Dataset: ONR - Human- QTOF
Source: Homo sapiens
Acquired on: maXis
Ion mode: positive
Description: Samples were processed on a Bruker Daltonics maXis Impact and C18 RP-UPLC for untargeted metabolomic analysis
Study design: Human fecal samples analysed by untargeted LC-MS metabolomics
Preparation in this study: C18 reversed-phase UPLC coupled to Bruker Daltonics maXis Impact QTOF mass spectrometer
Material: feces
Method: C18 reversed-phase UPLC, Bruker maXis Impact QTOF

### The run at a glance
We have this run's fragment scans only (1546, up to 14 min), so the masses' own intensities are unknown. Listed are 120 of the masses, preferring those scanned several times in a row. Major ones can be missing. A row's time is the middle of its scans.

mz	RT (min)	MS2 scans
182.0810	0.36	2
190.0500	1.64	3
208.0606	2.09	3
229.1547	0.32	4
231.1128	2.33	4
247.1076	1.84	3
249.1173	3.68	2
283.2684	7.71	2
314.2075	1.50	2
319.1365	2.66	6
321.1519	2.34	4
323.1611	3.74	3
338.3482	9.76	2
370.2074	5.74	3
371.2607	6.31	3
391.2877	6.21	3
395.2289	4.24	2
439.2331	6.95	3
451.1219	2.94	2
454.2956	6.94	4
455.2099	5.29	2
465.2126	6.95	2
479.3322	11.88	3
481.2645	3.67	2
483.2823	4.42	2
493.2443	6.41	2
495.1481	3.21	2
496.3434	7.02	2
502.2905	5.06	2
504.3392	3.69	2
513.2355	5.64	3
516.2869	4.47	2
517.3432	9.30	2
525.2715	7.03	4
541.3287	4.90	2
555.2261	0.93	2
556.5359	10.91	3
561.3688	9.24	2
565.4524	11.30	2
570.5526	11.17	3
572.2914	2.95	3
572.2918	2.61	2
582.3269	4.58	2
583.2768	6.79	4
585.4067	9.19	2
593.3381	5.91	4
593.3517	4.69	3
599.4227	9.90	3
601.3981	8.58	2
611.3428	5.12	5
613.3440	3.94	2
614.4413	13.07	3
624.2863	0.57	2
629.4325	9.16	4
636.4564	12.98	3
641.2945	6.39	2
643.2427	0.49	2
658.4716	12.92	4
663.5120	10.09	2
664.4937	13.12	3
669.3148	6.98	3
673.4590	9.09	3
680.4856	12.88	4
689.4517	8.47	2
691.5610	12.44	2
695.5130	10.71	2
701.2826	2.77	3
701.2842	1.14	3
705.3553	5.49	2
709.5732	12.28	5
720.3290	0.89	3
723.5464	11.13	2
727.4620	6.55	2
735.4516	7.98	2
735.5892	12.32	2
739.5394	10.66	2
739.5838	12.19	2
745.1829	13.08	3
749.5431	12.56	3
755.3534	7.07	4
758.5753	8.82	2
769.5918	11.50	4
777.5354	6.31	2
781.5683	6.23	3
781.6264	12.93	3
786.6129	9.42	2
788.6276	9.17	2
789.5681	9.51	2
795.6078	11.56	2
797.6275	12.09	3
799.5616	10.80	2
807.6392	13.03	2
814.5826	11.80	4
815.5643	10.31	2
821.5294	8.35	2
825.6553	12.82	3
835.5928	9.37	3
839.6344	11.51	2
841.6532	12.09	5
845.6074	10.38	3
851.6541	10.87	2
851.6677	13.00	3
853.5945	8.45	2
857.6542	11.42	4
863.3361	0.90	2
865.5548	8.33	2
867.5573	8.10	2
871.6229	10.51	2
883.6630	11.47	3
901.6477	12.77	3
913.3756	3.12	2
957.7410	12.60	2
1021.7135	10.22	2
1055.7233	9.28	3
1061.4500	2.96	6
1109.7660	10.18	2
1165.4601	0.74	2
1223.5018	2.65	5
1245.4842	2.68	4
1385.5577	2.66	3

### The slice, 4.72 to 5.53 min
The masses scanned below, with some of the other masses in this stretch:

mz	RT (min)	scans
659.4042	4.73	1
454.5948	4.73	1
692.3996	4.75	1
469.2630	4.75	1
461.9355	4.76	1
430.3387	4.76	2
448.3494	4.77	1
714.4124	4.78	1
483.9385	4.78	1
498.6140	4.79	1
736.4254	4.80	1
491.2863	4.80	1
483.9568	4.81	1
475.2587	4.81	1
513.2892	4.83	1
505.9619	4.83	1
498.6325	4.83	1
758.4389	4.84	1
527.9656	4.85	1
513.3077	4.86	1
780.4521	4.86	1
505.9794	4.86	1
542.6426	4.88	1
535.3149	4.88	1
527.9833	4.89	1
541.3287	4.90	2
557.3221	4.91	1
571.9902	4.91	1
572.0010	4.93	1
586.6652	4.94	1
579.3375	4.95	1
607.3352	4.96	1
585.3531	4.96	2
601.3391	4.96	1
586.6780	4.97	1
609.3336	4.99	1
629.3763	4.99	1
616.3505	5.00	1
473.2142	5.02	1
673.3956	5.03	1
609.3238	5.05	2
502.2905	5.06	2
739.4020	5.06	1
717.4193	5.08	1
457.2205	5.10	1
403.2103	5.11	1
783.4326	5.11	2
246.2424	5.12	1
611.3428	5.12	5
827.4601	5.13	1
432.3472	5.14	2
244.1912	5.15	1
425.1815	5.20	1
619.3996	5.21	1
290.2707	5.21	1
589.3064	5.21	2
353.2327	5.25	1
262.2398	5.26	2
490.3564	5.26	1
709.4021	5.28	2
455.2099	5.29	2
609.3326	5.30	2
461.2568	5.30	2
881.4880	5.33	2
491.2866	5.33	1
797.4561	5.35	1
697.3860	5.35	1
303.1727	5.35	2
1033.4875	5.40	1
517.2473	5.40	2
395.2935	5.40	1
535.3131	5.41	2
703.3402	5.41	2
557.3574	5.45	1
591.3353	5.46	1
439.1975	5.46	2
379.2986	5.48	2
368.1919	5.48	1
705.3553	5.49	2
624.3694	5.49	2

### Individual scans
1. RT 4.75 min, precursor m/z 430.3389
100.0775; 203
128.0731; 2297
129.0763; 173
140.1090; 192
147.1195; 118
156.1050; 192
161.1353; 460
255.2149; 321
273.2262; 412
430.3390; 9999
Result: Likely formula C27H43NO3 ([M+H]+, ion C27H44NO3+). Confidence 0.88. Likely class: Steroids and steroid derivatives.
Annotated peaks:
  m/z 100.0775 C5H10NO+
  m/z 128.0731 C6H10NO2+
  m/z 140.1090 C8H14NO+
  m/z 255.2149 C19H27+ loss of C8H17NO3
  m/z 430.3390 precursor

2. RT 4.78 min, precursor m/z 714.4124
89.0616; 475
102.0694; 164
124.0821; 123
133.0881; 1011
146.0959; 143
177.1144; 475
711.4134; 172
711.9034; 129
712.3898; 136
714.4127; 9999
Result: Fragments with one fitting formula: 89.0616 C4H9O2+.

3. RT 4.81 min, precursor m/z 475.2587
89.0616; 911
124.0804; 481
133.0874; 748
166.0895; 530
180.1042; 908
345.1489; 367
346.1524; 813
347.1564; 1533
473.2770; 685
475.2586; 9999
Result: Fragments with one fitting formula: 89.0616 C4H9O2+.

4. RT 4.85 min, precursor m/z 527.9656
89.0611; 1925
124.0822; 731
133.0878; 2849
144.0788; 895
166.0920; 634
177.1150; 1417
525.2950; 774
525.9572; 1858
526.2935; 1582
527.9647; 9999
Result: Fragments with one fitting formula: 89.0611 C4H9O2+.

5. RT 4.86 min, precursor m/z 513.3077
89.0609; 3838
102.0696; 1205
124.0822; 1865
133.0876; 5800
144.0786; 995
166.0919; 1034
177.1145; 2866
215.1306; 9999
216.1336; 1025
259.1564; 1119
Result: Fragments with one fitting formula: 89.0609 C4H9O2+.

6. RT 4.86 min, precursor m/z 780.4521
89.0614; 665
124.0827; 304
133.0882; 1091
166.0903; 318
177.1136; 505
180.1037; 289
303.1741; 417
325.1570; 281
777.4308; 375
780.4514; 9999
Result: Fragments with one fitting formula: 89.0614 C4H9O2+.

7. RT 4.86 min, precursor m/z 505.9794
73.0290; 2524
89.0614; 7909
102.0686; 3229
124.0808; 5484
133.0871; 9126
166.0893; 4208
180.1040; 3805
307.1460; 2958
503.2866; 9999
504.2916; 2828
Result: Fragments with one fitting formula: 89.0614 C4H9O2+, 73.0290 C3H5O2+.

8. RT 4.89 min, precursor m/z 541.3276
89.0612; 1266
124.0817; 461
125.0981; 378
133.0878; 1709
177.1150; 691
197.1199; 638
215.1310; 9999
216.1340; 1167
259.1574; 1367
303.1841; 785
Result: Likely formula C25H48O12 ([M+H]+, ion C25H49O12+). Confidence 0.93.
Annotated peaks:
  m/z 89.0612 C4H9O2+
  m/z 133.0878 C6H13O3+
  m/z 177.1150 C8H17O4+
  m/z 197.1199 C11H17O3+
  m/z 215.1310 C11H19O4+
  m/z 259.1574 C13H23O5+
  m/z 303.1841 C15H27O6+
Possible structures for C25H48O12 [M+H]+ (probability):
  O=C(O)CCCCCCCC(=O)OCCOCCOCCOCCOCCOCCOCCOCCO (in silico): 0.19
  not listed: 0.81

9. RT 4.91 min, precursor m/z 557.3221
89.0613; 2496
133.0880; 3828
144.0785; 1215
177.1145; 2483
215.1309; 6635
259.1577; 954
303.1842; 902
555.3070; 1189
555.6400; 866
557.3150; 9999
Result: Fragments with one fitting formula: 89.0613 C4H9O2+.

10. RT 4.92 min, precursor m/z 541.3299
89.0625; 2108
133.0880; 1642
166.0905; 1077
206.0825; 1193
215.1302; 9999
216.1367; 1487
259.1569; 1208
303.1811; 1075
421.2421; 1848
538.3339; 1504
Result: Likely formula C25H48O12 ([M+H]+, ion C25H49O12+). A better scan would help confirm this. Confidence 0.90.
Annotated peaks:
  m/z 133.0880 C6H13O3+
  m/z 215.1302 C11H19O4+
  m/z 259.1569 C13H23O5+
  m/z 303.1811 C15H27O6+
  m/z 421.2421 C20H37O9+ loss of C5H12O3
Possible structures for C25H48O12 [M+H]+ (probability):
  O=C(O)CCCCCCCC(=O)OCCOCCOCCOCCOCCOCCOCCOCCO (in silico): 0.15
  not listed: 0.85

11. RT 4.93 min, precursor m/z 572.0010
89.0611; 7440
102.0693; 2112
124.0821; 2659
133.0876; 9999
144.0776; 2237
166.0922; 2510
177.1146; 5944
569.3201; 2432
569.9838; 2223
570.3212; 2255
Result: Fragments with one fitting formula: 89.0611 C4H9O2+.

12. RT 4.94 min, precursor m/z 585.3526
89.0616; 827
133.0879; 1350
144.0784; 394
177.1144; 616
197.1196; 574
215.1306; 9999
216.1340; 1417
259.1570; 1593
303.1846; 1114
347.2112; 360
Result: Likely formula C27H52O13 ([M+H]+, ion C27H53O13+). Confidence 0.92.
Annotated peaks:
  m/z 89.0616 C4H9O2+
  m/z 133.0879 C6H13O3+
  m/z 177.1144 C8H17O4+
  m/z 197.1196 C11H17O3+
  m/z 215.1306 C11H19O4+
  m/z 259.1570 C13H23O5+
  m/z 303.1846 C15H27O6+
Possible structures for C27H52O13 [M+H]+ (probability):
  O=C(O)CCCCCCCC(=O)OCCOCCOCCOCCOCCOCCOCCOCCOCCO (in silico): 0.09
  O=C(CCCCCCCC(=O)OCCOCCOCCOCCOCCO)OCCOCCOCCOCCO (in silico): 0.08
  not listed: 0.83

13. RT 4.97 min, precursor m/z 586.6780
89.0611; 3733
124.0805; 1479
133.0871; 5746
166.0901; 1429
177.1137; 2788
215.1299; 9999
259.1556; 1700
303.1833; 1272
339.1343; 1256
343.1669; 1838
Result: Fragments with one fitting formula: 89.0611 C4H9O2+.

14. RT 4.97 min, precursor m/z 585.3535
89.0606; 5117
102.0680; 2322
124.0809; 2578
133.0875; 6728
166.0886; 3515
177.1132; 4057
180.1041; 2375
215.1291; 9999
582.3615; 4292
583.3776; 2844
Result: Likely formula C27H52O13 ([M+H]+, ion C27H53O13+). A better scan would help confirm this. Confidence 0.88.
Annotated peaks:
  m/z 89.0606 C4H9O2+
  m/z 133.0875 C6H13O3+
  m/z 177.1132 C8H17O4+
  m/z 215.1291 C11H19O4+
Possible structures for C27H52O13 [M+H]+ (probability):
  O=C(O)CCCCCCCC(=O)OCCOCCOCCOCCOCCOCCOCCOCCOCCO (in silico): 0.07
  O=C(CCCCCCCC(=O)OCCOCCOCCOCCOCCO)OCCOCCOCCOCCO (in silico): 0.07
  not listed: 0.86

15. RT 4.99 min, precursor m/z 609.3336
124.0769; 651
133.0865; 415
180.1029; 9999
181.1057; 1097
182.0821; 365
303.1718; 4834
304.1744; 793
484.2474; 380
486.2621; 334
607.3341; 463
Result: Likely formula C33H44N4O7 ([M+H]+, ion C33H45N4O7+). Confidence 0.86. Likely class: Tetrapyrroles and derivatives.
Annotated peaks:
  m/z 124.0769 C7H10NO+
  m/z 180.1029 C10H14NO2+
  m/z 303.1718 C17H23N2O3+

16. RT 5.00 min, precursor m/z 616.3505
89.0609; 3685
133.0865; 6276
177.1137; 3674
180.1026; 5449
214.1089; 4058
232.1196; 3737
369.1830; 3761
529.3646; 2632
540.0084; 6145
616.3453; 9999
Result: Fragments with one fitting formula: 89.0609 C4H9O2+.

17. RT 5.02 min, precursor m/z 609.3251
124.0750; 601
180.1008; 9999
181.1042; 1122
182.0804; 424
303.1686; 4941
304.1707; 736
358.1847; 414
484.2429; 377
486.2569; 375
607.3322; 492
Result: Likely formula C33H44N4O7 ([M+H]+, ion C33H45N4O7+). Confidence 0.86. Likely class: Tetrapyrroles and derivatives.
Annotated peaks:
  m/z 303.1686 C12H23N4O5+

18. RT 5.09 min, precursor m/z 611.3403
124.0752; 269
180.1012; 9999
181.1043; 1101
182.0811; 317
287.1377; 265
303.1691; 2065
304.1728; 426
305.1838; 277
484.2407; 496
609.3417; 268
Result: Likely formula C33H46N4O7 ([M+H]+, ion C33H47N4O7+). Confidence 0.85. Likely class: Tetrapyrroles and derivatives.
Annotated peaks:
  m/z 303.1691 C12H23N4O5+

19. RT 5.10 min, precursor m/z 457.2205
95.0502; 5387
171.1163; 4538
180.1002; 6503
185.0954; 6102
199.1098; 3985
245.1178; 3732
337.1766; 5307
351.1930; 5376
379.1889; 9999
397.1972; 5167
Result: Losses from the precursor: C2H4O2 to 397.1972.

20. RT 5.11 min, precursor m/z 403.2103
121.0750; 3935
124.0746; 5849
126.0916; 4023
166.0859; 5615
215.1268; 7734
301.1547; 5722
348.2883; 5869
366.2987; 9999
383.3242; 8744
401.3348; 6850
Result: Not annotated.

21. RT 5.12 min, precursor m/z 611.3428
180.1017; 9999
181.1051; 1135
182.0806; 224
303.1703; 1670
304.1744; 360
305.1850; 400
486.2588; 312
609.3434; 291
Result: Likely formula C33H46N4O7 ([M+H]+, ion C33H47N4O7+). Confidence 0.85. Likely class: Tetrapyrroles and derivatives.

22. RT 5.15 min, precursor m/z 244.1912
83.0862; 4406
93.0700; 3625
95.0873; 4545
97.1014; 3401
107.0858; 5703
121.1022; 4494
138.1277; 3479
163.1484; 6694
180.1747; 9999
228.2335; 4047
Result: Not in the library, but it fragments like Brassylic acid (O=C(O)CCCCCCCCCCCC(=O)O) offset by -0.9840 = +HN -O. Ion C13H26NO3+, neutral C13H25NO3. The formula is firmer than the structure.
Annotated peaks:
  m/z 83.0862 C6H11+ loss of C7H15NO3
  m/z 93.0700 C7H9+
  m/z 95.0873 C7H11+ loss of C6H15NO3
  m/z 97.1014 C7H13+ loss of C6H13NO3
  m/z 107.0858 C8H11+
  m/z 121.1022 C9H13+
  m/z 138.1277 C9H16N+ loss of C4H10O3
  m/z 163.1484 C12H19+
  m/z 180.1747 C12H22N+ loss of CH2O2 + H2O

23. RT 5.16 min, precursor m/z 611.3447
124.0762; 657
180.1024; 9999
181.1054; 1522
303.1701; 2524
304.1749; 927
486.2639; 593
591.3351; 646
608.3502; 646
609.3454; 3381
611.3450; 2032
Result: Likely formula C33H46N4O7 ([M+H]+, ion C33H47N4O7+). Confidence 0.81. Likely class: Tetrapyrroles and derivatives.
Annotated peaks:
  m/z 124.0762 C7H10NO+
  m/z 180.1024 C10H14NO2+
  m/z 611.3450 precursor

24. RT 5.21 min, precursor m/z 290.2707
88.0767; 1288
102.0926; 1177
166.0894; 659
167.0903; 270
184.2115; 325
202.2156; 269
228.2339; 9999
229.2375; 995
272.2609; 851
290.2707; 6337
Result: Ranked ion formulas (unconfirmed): C16H36NO3+ 0.83. The first would be C16H35NO3 as [M+H]+. Assuming C16H36NO3+: peaks explained: 272.2609 C16H34NO2+, 228.2339 C14H30NO+, 102.0926 C5H12NO+, 88.0767 C4H10NO+.

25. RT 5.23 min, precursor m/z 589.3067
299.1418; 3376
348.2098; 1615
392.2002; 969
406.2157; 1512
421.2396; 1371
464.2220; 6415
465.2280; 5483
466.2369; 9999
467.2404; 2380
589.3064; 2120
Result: Likely formula C33H40N4O6 ([M+H]+, ion C33H41N4O6+). Confidence 0.87. Likely class: Tetrapyrroles and derivatives.
Annotated peaks:
  m/z 299.1418 C17H19N2O3+
  m/z 348.2098 C22H26N3O+
  m/z 465.2280 C28H33O6+ loss of C5H8N4
  m/z 589.3064 precursor
Possible structures for C33H40N4O6 [M+H]+ (probability):
  CC=C1C(=CC2=NC(=Cc3[nH]c(CC4NC(=O)C(CC)=C4C)c(C)c3CCC(=O)O)C(CCC(=O)O)=C2C)NC(=O)C1C (in silico): 0.13
  not listed: 0.87

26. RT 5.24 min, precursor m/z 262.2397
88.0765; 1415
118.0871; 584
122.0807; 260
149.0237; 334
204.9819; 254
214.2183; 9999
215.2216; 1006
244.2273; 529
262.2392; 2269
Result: Likely formula C14H31NO3 ([M+H]+, ion C14H32NO3+). Confidence 0.81.
Annotated peaks:
  m/z 88.0765 C4H10NO+ loss of C10H22O2
  m/z 118.0871 C5H12NO2+ loss of C9H20O
  m/z 214.2183 C13H28NO+ loss of CH4O2
  m/z 244.2273 C14H30NO2+ loss of H2O
  m/z 262.2392 precursor
Possible structures for C14H31NO3 [M+H]+ (probability):
  N,N-bis(2-hydroxyethyl)decan-1-amine oxide, CCCCCCCCCC[N+]([O-])(CCO)CCO: 0.35
  not listed: 0.65

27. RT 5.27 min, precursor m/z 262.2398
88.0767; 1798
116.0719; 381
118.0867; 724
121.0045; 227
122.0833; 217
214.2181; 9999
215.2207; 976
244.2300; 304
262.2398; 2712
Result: Likely formula C14H31NO3 ([M+H]+, ion C14H32NO3+). Confidence 0.81.
Annotated peaks:
  m/z 88.0767 C4H10NO+ loss of C10H22O2
  m/z 118.0867 C5H12NO2+ loss of C9H20O
  m/z 214.2181 C13H28NO+ loss of CH4O2
  m/z 262.2398 precursor
Possible structures for C14H31NO3 [M+H]+ (probability):
  N,N-bis(2-hydroxyethyl)decan-1-amine oxide, CCCCCCCCCC[N+]([O-])(CCO)CCO: 0.35
  not listed: 0.65

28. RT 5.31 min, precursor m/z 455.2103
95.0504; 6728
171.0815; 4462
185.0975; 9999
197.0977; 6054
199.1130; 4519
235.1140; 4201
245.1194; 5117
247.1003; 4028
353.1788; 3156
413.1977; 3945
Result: Ion formula C26H31O7+; adduct and structure open. A better scan would help confirm this. Confidence 0.96.
Annotated peaks:
  m/z 95.0504 C6H7O+
  m/z 171.0815 C12H11O+
  m/z 185.0975 C13H13O+
  m/z 197.0977 C14H13O+
  m/z 199.1130 C14H15O+
  m/z 235.1140 C17H15O+
  m/z 245.1194 C15H17O3+
  m/z 247.1003 C14H15O4+
  m/z 353.1788 C22H25O4+ loss of C4H6O3
  m/z 413.1977 C24H29O6+ loss of C2H2O

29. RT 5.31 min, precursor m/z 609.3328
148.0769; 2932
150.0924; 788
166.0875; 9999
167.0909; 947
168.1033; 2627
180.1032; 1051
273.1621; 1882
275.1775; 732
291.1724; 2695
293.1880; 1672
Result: Likely formula C33H44N4O7 ([M+H]+, ion C33H45N4O7+). Confidence 0.87. Likely class: Tetrapyrroles and derivatives.
Annotated peaks:
  m/z 148.0769 C9H10NO+
  m/z 150.0924 C9H12NO+
  m/z 166.0875 C9H12NO2+
  m/z 168.1033 C9H14NO2+
  m/z 180.1032 C10H14NO2+
  m/z 273.1621 C16H21N2O2+
  m/z 275.1775 C16H23N2O2+
  m/z 291.1724 C16H23N2O3+
  m/z 293.1880 C16H25N2O3+
Possible structures for C33H44N4O7 [M+H]+ (probability):
  CCC1=C(C)C(Cc2[nH]c(Cc3[nH]c(CC4NC(=O)C(C)=C4CCO)c(C)c3CCC(=O)O)c(CCC(=O)O)c2C)NC1=O: 0.10
  not listed: 0.90

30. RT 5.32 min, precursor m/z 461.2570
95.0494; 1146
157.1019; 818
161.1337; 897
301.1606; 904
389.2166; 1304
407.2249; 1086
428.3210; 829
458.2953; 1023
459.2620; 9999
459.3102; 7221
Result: Tentative composition C26H37O7+. A better scan would help confirm this. Some main peaks are unassigned, so the spectrum may be mixed.

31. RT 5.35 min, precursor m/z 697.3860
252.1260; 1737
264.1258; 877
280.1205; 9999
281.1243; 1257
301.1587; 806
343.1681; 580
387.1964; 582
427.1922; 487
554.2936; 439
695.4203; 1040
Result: Not annotated.

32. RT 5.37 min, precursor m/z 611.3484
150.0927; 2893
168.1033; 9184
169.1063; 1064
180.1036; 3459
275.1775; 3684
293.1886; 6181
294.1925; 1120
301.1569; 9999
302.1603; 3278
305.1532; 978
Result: Tentative composition C33H47N4O7+. A better scan would help confirm this. Confidence 0.75.
Annotated peaks:
  m/z 150.0927 C9H12NO+
  m/z 168.1033 C9H14NO2+
  m/z 180.1036 C10H14NO2+
  m/z 275.1775 C16H23N2O2+
  m/z 293.1886 C16H25N2O3+
  m/z 301.1569 C17H21N2O3+

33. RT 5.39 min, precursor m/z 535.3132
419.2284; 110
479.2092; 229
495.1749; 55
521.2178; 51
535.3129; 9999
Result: Tentative composition C30H44N2NaO5+. This ion alone may not settle the call.

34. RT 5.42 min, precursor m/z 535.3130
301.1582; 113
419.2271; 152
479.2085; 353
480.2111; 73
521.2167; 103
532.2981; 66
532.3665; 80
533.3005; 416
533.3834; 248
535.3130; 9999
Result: Tentative composition C30H44N2NaO5+. This ion alone may not settle the call.

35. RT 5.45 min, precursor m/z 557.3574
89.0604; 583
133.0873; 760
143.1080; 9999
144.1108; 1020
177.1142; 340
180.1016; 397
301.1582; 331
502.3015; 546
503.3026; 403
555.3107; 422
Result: Likely CCCCCC(=O)OCCOCCOCCOCCOCCOCCOCCOCCOCCOCCO (C26H52O12, [M+H]+). Confidence 0.72. Likely class: Fatty Acyls.
Annotated peaks:
  m/z 89.0604 C4H9O2+ from *CCOCCO
  m/z 133.0873 C6H13O3+ from *CCOCCOCCO
  m/z 143.1080 C8H15O2+ from *CCOC(=O)CCCCC
Possible structures for C26H52O12 [M+H]+ (probability):
  CCCCCC(=O)OCCOCCOCCOCCOCCOCCOCCOCCOCCOCCO: 0.72
  not listed: 0.28

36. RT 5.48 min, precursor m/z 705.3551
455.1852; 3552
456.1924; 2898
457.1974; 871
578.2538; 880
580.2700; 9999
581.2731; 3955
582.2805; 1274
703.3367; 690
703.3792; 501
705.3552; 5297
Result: Ranked ion formulas (unconfirmed): C38H49N4O9+ 0.09.

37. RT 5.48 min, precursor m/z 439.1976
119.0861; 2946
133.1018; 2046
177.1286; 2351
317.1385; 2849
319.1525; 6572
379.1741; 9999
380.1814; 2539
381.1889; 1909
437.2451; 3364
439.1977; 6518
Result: Likely formula C20H32O9 ([M+Na]+, ion C20H32NaO9+). Confidence 0.92. Likely class: Carboxylic acids and derivatives. A better scan would help confirm this.
Annotated peaks:
  m/z 119.0861 C9H11+
  m/z 133.1018 C10H13+
  m/z 177.1286 C12H17O+
  m/z 319.1525 C16H24NaO5+ loss of C4H8O4
  m/z 379.1741 C18H28NaO7+ loss of C2H4O2
  m/z 381.1889 C18H30NaO7+ loss of C2H2O2
  m/z 439.1977 precursor

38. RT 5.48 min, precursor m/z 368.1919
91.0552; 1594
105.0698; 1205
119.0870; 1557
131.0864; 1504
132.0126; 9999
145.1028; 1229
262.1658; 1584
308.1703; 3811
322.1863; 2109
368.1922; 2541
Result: Losses from the precursor: CH2O2 to 322.1863, C2H4O2 to 308.1703. Ranked ion formulas (unconfirmed): C19H30NO4S+ 0.75. The first would be C19H29NO4S as [M+H]+. Assuming C19H30NO4S+: fragments: 322.1863 C18H28NO2S+, 308.1703 C17H26NO2S+, 262.1658 C16H24NS+, 145.1028 C11H13+, 132.0126 C4H6NO2S+, 131.0864 C10H11+, 119.0870 C9H11+, 105.0698 C8H9+, 91.0552 C7H7+.

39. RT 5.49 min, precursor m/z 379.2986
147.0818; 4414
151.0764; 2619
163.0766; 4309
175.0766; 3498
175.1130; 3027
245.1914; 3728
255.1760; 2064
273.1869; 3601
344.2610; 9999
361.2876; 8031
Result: Tentative composition C22H39N2O3+. Confidence 0.54.
Annotated peaks:
  m/z 147.0818 C10H11O+
  m/z 151.0764 C9H11O2+
  m/z 163.0766 C10H11O2+
  m/z 175.0766 C11H11O2+
  m/z 175.1130 C12H15O+
  m/z 245.1914 C17H25O+ loss of C5H14N2O2
  m/z 344.2610 C22H34NO2+ loss of H2O + NH3
  m/z 361.2876 C22H37N2O2+ loss of H2O

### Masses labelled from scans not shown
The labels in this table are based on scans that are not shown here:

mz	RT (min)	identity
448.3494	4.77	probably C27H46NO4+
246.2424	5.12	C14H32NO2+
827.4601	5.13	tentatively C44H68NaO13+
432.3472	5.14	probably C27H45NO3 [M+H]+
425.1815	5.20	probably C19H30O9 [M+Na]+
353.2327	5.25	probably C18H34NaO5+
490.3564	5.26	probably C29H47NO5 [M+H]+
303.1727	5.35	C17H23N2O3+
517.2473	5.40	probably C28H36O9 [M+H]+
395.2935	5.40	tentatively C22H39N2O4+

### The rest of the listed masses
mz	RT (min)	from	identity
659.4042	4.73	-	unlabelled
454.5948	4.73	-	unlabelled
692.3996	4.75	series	probably an ethoxylated polymer, in a series with steps of C2H4O
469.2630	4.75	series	probably an ethoxylated polymer, in a series with steps of C2H4O
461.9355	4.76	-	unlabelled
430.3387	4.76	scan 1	probably C27H43NO3 [M+H]+
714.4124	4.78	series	probably an ethoxylated polymer, in a series with steps of C2H4O
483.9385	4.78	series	probably an ethoxylated polymer, in a series with steps of C2H4O
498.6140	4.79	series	probably an ethoxylated polymer, in a series with steps of C2H4O
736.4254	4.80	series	probably an ethoxylated polymer, in a series with steps of C2H4O
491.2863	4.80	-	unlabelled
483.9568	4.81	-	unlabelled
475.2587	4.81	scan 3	unlabelled
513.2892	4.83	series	probably an ethoxylated polymer, in a series with steps of C2H4O
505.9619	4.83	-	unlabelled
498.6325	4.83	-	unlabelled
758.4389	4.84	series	probably an ethoxylated polymer, in a series with steps of C2H4O
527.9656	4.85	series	probably an ethoxylated polymer, in a series with steps of C2H4O
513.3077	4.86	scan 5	unlabelled
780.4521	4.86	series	probably an ethoxylated polymer, in a series with steps of C2H4O
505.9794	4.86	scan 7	unlabelled
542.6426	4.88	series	probably an ethoxylated polymer, in a series with steps of C2H4O
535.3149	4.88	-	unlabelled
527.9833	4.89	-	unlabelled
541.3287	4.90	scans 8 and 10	probably C25H48O12 [M+H]+
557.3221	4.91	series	probably an ethoxylated polymer, in a series with steps of C2H4O
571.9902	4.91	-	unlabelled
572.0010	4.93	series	probably an ethoxylated polymer, in a series with steps of C2H4O
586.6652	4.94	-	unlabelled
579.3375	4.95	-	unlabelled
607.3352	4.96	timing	probably [M+Na]+ of the molecule that gives 585.3531 (C27H52O13)
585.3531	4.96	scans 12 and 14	probably C27H52O13 [M+H]+
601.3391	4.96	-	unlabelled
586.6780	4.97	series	probably an ethoxylated polymer, in a series with steps of C2H4O
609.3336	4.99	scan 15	probably C33H44N4O7 [M+H]+
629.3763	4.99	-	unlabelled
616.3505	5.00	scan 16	unlabelled
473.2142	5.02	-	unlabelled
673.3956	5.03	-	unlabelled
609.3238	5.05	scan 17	probably C33H44N4O7 [M+H]+
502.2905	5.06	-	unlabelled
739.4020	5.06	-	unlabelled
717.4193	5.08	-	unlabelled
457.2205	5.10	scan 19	unlabelled
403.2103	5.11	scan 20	unlabelled
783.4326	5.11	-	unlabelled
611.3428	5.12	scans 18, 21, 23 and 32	probably C33H46N4O7 [M+H]+
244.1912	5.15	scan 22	C13H26NO3+
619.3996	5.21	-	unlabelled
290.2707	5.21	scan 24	unlabelled
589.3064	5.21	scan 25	probably C33H40N4O6 [M+H]+
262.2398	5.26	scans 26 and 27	probably C14H31NO3 [M+H]+
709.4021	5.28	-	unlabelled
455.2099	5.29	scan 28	probably C26H31O7+
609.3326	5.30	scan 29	probably C33H44N4O7 [M+H]+
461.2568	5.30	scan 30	tentatively C26H37O7+ (the spectrum may be mixed)
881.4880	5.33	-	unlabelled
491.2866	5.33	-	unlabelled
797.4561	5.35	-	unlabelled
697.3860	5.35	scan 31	unlabelled
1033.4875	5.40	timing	probably [2M+H]+ of the molecule that gives 517.2473 (C28H36O9)
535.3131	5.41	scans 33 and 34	tentatively C30H44N2NaO5+
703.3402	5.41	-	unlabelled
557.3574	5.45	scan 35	likely CCCCCC(=O)OCCOCCOCCOCCOCCOCCOCCOCCOCCOCCO, C26H52O12 [M+H]+, usually a lab contaminant
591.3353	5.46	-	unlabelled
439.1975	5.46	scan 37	probably C20H32O9 [M+Na]+
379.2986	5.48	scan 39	tentatively C22H39N2O3+
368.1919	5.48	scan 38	unlabelled
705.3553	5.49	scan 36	unlabelled
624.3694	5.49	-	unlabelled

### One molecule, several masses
- At 4.96 min, 2 masses probably come from one molecule, C27H52O13: 585.3531 [M+H]+ and 607.3352 [M+Na]+.
- At 5.40 min, 2 masses probably come from one molecule, C28H36O9: 517.2473 [M+H]+ and 1033.4875 [2M+H]+.